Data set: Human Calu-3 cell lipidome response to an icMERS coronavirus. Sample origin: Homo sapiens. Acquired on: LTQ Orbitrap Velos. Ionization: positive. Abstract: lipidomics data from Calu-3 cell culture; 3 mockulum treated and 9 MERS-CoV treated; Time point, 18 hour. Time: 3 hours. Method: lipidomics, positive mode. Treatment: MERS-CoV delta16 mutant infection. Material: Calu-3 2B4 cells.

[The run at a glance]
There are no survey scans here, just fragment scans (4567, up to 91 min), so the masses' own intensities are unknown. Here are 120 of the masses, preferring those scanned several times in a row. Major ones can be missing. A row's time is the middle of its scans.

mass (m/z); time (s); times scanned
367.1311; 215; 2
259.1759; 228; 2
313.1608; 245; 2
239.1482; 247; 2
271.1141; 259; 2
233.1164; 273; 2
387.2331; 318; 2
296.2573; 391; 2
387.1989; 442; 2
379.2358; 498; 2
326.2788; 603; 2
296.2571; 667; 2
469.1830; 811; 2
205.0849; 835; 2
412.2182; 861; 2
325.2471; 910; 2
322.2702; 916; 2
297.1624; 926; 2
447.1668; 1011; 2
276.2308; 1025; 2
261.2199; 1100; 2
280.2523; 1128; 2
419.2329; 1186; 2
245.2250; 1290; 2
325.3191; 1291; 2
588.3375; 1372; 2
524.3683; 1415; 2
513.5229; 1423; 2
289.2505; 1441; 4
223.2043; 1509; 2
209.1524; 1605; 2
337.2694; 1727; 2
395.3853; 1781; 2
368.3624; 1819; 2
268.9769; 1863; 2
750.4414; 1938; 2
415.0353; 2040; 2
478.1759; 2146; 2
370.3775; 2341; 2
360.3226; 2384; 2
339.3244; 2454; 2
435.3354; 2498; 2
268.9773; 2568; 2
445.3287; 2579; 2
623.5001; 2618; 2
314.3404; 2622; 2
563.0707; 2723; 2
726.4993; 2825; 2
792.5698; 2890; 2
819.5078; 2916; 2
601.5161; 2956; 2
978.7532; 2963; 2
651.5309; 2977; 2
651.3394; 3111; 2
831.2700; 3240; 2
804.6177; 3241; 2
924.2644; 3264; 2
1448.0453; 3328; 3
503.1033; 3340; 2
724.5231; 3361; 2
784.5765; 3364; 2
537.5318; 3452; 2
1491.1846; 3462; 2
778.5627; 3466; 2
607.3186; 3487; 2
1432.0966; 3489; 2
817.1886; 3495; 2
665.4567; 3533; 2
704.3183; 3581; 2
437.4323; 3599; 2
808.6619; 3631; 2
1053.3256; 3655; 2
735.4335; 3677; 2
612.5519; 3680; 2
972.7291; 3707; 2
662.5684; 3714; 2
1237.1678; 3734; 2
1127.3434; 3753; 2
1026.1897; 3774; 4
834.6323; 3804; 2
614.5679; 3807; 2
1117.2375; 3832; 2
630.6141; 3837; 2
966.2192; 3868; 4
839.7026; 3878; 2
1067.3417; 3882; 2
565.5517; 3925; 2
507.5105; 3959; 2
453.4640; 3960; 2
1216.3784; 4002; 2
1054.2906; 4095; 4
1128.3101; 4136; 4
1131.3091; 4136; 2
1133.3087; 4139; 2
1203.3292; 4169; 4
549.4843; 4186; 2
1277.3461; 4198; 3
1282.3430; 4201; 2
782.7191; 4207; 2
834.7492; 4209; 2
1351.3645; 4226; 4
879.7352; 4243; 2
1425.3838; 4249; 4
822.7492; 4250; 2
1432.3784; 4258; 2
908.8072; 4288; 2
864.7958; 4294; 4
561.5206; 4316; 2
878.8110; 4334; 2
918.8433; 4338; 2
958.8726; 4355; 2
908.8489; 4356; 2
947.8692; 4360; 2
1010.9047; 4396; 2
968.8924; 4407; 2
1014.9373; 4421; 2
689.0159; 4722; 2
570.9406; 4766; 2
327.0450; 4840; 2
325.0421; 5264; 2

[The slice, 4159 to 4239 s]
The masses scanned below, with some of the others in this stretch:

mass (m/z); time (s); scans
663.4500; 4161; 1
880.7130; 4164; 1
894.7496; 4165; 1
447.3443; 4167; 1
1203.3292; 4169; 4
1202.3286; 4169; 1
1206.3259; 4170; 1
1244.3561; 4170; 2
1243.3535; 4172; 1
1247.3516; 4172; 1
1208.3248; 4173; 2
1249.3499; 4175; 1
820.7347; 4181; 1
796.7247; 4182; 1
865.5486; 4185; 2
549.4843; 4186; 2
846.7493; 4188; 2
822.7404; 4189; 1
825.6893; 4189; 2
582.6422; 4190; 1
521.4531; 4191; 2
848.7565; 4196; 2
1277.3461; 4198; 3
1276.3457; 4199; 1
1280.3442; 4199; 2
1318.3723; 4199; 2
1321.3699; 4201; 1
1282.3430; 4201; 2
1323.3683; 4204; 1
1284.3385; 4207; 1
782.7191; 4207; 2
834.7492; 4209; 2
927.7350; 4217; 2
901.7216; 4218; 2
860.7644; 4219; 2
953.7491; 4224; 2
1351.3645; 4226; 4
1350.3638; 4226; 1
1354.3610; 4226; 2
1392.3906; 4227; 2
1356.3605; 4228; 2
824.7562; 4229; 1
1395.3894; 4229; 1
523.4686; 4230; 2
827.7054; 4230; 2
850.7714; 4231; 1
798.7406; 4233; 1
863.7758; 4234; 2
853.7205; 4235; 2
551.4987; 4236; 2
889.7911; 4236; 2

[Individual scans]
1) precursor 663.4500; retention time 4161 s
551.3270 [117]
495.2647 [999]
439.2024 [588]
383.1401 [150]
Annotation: [M+H]+ of C42H63O4P; probably Tris(2,4-di-tert-butylphenyl)phosphate, CC(C)(C)c1ccc(OP(=O)(Oc2ccc(C(C)(C)C)cc2C(C)(C)C)Oc2ccc(C(C)(C)C)cc2C(C)(C)C)c(C(C)(C)C)c1 or a near isomer. Likely class: Organic phosphoric acids and derivatives.
Chance of each structure for C42H63O4P [M+H]+:
  Tris(2,4-di-tert-butylphenyl)phosphate, CC(C)(C)c1ccc(OP(=O)(Oc2ccc(C(C)(C)C)cc2C(C)(C)C)Oc2ccc(C(C)(C)C)cc2C(C)(C)C)c(C(C)(C)C)c1 43%
  tris(3,5-ditert-butylphenyl) phosphate, CC(C)(C)c1cc(OP(=O)(Oc2cc(C(C)(C)C)cc(C(C)(C)C)c2)Oc2cc(C(C)(C)C)cc(C(C)(C)C)c2)cc(C(C)(C)C)c1 3%
  something else 54%
Fragment ions:
  m/z 551.3270 C34H48O4P+ (C8H16 lost)
  m/z 495.2647 C30H40O4P+ (C12H24 lost)
  m/z 439.2024 C26H32O4P+
  m/z 383.1401 C22H24O4P+

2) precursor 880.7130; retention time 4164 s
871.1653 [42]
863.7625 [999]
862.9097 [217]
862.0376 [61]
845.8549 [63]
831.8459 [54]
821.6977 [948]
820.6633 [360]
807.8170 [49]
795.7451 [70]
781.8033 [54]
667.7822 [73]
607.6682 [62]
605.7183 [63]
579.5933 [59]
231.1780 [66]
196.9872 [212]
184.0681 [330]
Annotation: Tentative composition C52H99NO7P+. A better scan would help confirm this.

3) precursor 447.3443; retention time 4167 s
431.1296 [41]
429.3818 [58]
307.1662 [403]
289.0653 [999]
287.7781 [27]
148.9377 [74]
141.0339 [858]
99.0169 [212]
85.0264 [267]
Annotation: Tentative composition C28H47O4+. A better scan would help confirm this. Much of the strong signal is not assigned to this ion.

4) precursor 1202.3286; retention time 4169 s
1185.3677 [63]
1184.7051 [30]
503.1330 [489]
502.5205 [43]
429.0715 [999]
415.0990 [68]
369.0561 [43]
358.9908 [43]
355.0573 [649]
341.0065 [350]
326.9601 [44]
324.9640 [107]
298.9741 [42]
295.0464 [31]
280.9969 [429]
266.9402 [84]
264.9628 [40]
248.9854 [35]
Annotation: Likely siloxane background ion. A better scan would help confirm this.

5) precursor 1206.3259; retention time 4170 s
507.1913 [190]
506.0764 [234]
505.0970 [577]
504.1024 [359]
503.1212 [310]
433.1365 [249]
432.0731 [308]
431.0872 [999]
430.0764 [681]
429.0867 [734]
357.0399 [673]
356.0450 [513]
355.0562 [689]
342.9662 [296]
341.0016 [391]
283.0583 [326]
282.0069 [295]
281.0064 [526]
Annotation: Likely siloxane background ion. A better scan would help confirm this.

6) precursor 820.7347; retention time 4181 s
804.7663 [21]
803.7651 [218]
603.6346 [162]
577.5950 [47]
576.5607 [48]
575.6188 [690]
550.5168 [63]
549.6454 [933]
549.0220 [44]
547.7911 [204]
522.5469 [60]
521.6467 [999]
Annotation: Tentative composition C51H98NO6+. A better scan would help confirm this.

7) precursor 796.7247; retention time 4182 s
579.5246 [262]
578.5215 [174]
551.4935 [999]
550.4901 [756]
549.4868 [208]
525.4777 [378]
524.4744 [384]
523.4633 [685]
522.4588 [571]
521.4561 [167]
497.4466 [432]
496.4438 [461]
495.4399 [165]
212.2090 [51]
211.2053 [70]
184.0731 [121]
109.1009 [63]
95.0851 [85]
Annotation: Fragments with one fitting formula: 109.1009 C8H13+, 95.0851 C7H11+. No confident formula. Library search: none.

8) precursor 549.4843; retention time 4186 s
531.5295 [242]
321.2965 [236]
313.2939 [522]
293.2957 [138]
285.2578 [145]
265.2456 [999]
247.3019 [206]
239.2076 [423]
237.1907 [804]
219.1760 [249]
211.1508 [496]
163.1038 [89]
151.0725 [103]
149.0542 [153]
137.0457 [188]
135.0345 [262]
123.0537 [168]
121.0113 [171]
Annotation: Composition C35H65O4+; not identified further. A better scan would help confirm this.

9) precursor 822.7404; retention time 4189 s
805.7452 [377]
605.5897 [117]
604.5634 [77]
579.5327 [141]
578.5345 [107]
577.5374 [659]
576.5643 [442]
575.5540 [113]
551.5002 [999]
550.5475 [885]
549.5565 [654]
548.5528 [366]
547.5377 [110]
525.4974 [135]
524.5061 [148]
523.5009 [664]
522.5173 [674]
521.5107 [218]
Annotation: Tentative composition C51H98NO6+. What was isolated is the M+2 isotope of that ion.

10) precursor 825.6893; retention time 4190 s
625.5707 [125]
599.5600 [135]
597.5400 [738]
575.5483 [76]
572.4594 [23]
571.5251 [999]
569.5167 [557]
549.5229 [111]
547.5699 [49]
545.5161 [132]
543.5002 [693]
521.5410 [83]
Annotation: Composition C51H94NaO6+; not identified further. A better scan would help confirm this.

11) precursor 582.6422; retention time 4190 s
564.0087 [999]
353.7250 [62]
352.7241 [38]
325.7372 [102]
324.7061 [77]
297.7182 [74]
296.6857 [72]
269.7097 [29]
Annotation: Likely inorganic or metal-containing ion.

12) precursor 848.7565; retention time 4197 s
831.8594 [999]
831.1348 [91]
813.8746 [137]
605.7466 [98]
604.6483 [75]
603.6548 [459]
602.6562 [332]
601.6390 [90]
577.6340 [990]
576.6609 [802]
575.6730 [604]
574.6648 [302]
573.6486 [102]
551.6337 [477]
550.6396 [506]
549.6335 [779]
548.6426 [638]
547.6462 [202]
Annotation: Tentative composition C53H100NO6+. What was isolated is the M+2 isotope of that ion.

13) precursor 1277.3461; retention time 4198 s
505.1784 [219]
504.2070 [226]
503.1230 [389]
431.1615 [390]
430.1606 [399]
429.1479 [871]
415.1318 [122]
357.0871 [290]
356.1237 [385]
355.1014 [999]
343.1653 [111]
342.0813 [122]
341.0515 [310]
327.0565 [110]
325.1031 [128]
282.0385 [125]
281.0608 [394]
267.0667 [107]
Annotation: Likely siloxane background ion. A better scan would help confirm this.

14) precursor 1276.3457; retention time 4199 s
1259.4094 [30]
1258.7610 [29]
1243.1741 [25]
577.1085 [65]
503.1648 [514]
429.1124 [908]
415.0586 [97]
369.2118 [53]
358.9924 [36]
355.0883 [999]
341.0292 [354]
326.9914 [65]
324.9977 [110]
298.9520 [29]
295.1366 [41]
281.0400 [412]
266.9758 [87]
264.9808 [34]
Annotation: Likely siloxane background ion. A better scan would help confirm this.

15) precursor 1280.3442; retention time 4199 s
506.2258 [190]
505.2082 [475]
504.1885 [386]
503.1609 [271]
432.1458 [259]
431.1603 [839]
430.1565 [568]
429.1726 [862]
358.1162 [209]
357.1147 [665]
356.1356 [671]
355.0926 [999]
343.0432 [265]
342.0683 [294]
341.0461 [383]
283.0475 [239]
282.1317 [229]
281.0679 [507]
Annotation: Likely siloxane background ion. A better scan would help confirm this.

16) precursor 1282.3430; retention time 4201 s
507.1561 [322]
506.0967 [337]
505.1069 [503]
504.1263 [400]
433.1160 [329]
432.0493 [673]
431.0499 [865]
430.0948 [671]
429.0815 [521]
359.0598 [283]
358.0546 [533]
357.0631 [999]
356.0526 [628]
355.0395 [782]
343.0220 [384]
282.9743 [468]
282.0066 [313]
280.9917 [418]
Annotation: Likely siloxane background ion. A better scan would help confirm this.

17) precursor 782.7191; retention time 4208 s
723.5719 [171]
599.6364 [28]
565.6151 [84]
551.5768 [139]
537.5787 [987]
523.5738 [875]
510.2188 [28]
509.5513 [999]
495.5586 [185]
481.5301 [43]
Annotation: Tentative composition C48H96NO6+.

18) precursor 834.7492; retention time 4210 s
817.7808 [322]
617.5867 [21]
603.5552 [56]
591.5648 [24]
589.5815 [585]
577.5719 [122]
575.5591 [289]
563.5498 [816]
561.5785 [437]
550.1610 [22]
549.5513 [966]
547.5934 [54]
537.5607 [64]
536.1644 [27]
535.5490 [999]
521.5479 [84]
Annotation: Composition C52H100NO6+; not identified further. A better scan would help confirm this.

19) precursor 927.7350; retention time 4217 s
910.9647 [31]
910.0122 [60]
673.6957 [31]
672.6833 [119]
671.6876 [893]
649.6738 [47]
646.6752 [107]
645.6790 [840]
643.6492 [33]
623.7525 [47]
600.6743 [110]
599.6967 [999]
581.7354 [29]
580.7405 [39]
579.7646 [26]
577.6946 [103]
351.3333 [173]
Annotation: Composition C59H100NaO6+; not identified further. A better scan would help confirm this.

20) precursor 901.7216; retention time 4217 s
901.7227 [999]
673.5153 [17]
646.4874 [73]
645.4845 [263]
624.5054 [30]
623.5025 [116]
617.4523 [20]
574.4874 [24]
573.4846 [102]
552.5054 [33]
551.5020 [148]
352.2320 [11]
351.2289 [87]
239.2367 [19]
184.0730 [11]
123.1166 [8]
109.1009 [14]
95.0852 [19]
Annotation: Tentative composition C57H98NaO6+.
Fragment ions:
  m/z 901.7227 C57H98NaO6+ precursor
  m/z 673.5153 C43H70NaO4+
  m/z 645.4845 C41H66NaO4+
  m/z 617.4523 C39H62NaO4+
  m/z 351.2289 C22H32NaO2+
  m/z 239.2367 C16H31O+
  m/z 109.1009 C8H13+
  m/z 95.0852 C7H11+

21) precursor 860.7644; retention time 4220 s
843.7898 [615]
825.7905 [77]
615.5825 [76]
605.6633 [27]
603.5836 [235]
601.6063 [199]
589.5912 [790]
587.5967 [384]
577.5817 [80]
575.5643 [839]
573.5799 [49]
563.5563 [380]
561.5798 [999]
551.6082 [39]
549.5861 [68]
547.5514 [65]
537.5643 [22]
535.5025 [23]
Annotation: Tentative composition C54H102NO6+. A better scan would help confirm this.

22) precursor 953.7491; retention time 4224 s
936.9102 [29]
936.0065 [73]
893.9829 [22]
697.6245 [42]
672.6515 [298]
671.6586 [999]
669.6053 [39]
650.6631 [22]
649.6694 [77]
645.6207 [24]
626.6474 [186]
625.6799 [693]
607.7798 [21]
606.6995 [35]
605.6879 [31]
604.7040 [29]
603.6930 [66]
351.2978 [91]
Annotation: Tentative composition C61H102NaO6+. A better scan would help confirm this.

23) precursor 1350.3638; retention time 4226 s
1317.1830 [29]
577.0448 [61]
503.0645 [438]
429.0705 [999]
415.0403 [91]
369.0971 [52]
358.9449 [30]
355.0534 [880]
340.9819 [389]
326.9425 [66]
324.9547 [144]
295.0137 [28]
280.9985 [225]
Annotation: Likely siloxane background ion. A better scan would help confirm this.

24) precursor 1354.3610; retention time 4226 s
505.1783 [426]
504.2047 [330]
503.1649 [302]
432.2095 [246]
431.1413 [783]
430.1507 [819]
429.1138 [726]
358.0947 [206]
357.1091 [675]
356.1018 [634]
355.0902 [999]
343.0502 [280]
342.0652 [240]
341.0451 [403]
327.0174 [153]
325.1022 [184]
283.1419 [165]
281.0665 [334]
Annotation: Likely siloxane background ion. A better scan would help confirm this.

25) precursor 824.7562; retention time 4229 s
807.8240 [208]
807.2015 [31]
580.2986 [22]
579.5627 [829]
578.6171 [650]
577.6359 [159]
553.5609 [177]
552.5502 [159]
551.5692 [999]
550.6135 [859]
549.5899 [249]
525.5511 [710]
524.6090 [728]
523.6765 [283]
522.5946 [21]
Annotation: Tentative composition C51H100NO6+. What was isolated is the M+2 isotope of that ion.

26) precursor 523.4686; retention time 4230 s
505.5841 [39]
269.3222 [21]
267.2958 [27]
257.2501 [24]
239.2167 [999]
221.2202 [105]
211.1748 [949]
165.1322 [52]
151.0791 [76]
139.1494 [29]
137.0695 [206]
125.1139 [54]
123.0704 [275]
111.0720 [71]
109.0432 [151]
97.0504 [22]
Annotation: Composition C33H63O4+; not identified further. A better scan would help confirm this.

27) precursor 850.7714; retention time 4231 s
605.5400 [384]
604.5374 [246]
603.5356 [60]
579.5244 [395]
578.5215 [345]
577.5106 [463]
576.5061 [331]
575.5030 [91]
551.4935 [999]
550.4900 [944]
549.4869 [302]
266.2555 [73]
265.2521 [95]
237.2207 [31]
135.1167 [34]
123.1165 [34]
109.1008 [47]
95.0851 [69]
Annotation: Tentative composition C53H102NO6+. What was isolated is the M+2 isotope of that ion.

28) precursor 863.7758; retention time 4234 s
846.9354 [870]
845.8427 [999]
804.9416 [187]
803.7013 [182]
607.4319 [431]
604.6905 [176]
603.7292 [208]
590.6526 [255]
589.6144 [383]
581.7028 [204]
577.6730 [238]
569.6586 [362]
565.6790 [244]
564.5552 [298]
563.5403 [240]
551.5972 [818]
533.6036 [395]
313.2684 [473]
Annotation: Tentative composition C53H103N2O6+. Another ion of the same compound would help confirm this.

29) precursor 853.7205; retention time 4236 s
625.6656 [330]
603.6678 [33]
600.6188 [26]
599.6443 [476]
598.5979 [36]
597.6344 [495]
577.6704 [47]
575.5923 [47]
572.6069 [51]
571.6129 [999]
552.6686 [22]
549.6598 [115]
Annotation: Tentative composition C53H98NaO6+.
Fragment ions:
  m/z 625.6656 C45H85+
  m/z 597.6344 C43H81+

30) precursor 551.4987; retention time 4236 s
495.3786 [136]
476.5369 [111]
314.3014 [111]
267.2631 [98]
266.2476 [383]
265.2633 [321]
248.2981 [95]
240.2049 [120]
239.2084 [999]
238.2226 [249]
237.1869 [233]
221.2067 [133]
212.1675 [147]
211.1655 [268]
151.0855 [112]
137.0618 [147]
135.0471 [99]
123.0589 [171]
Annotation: Tentative composition C35H67O4+. A better scan would help confirm this.

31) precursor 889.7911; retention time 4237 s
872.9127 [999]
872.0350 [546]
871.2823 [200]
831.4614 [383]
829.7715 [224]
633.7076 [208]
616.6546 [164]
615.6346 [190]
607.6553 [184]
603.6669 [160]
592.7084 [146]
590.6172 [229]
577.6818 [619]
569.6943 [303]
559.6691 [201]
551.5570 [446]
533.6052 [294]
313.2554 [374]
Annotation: Tentative composition C55H105N2O6+. Another ion of the same compound would help confirm this.

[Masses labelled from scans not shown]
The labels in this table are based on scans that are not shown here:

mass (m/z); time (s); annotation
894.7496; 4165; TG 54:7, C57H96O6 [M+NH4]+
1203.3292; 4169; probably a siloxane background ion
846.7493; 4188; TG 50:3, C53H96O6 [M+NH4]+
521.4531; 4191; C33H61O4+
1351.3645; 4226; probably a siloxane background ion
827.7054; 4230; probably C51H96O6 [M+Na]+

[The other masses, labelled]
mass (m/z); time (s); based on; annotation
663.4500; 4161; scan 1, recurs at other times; likely Tris(2,4-di-tert-butylphenyl)phosphate or an isomer, C42H63O4P [M+H]+, usually a lab contaminant (perhaps background, or a peak's tail)
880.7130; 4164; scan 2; tentatively C52H99NO7P+
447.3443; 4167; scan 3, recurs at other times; tentatively C28H47O4+ (the spectrum may be mixed) (perhaps background, or a peak's tail)
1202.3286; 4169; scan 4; probably a siloxane background ion
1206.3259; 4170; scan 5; probably a siloxane background ion
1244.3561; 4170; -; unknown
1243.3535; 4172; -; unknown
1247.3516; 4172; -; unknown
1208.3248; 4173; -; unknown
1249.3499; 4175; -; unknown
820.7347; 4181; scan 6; tentatively C51H98NO6+
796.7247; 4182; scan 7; unknown
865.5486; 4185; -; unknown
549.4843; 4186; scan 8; probably C35H65O4+
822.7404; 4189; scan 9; perhaps an isotope peak of C51H98NO6+
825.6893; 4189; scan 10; probably C51H94NaO6+
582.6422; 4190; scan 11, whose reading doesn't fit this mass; unknown
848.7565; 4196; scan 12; perhaps an isotope peak of C53H100NO6+
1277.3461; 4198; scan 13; probably a siloxane background ion
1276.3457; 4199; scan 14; probably a siloxane background ion
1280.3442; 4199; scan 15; probably a siloxane background ion
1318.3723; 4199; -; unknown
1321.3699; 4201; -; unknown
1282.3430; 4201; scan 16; probably a siloxane background ion
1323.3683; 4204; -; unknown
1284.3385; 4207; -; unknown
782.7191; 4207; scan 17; tentatively C48H96NO6+
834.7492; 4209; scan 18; probably C52H100NO6+
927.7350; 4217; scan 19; probably C59H100NaO6+
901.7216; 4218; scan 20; tentatively C57H98NaO6+
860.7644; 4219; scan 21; tentatively C54H102NO6+
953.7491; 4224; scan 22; tentatively C61H102NaO6+
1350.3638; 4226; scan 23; probably a siloxane background ion
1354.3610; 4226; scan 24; probably a siloxane background ion
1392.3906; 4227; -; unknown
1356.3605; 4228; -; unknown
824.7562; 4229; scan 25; perhaps an isotope peak of C51H100NO6+
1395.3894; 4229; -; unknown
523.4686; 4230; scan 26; probably C33H63O4+
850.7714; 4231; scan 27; perhaps an isotope peak of C53H102NO6+
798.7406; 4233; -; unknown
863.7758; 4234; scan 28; tentatively C53H103N2O6+
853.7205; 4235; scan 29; tentatively C53H98NaO6+
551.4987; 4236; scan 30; tentatively C35H67O4+
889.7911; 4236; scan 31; tentatively C55H105N2O6+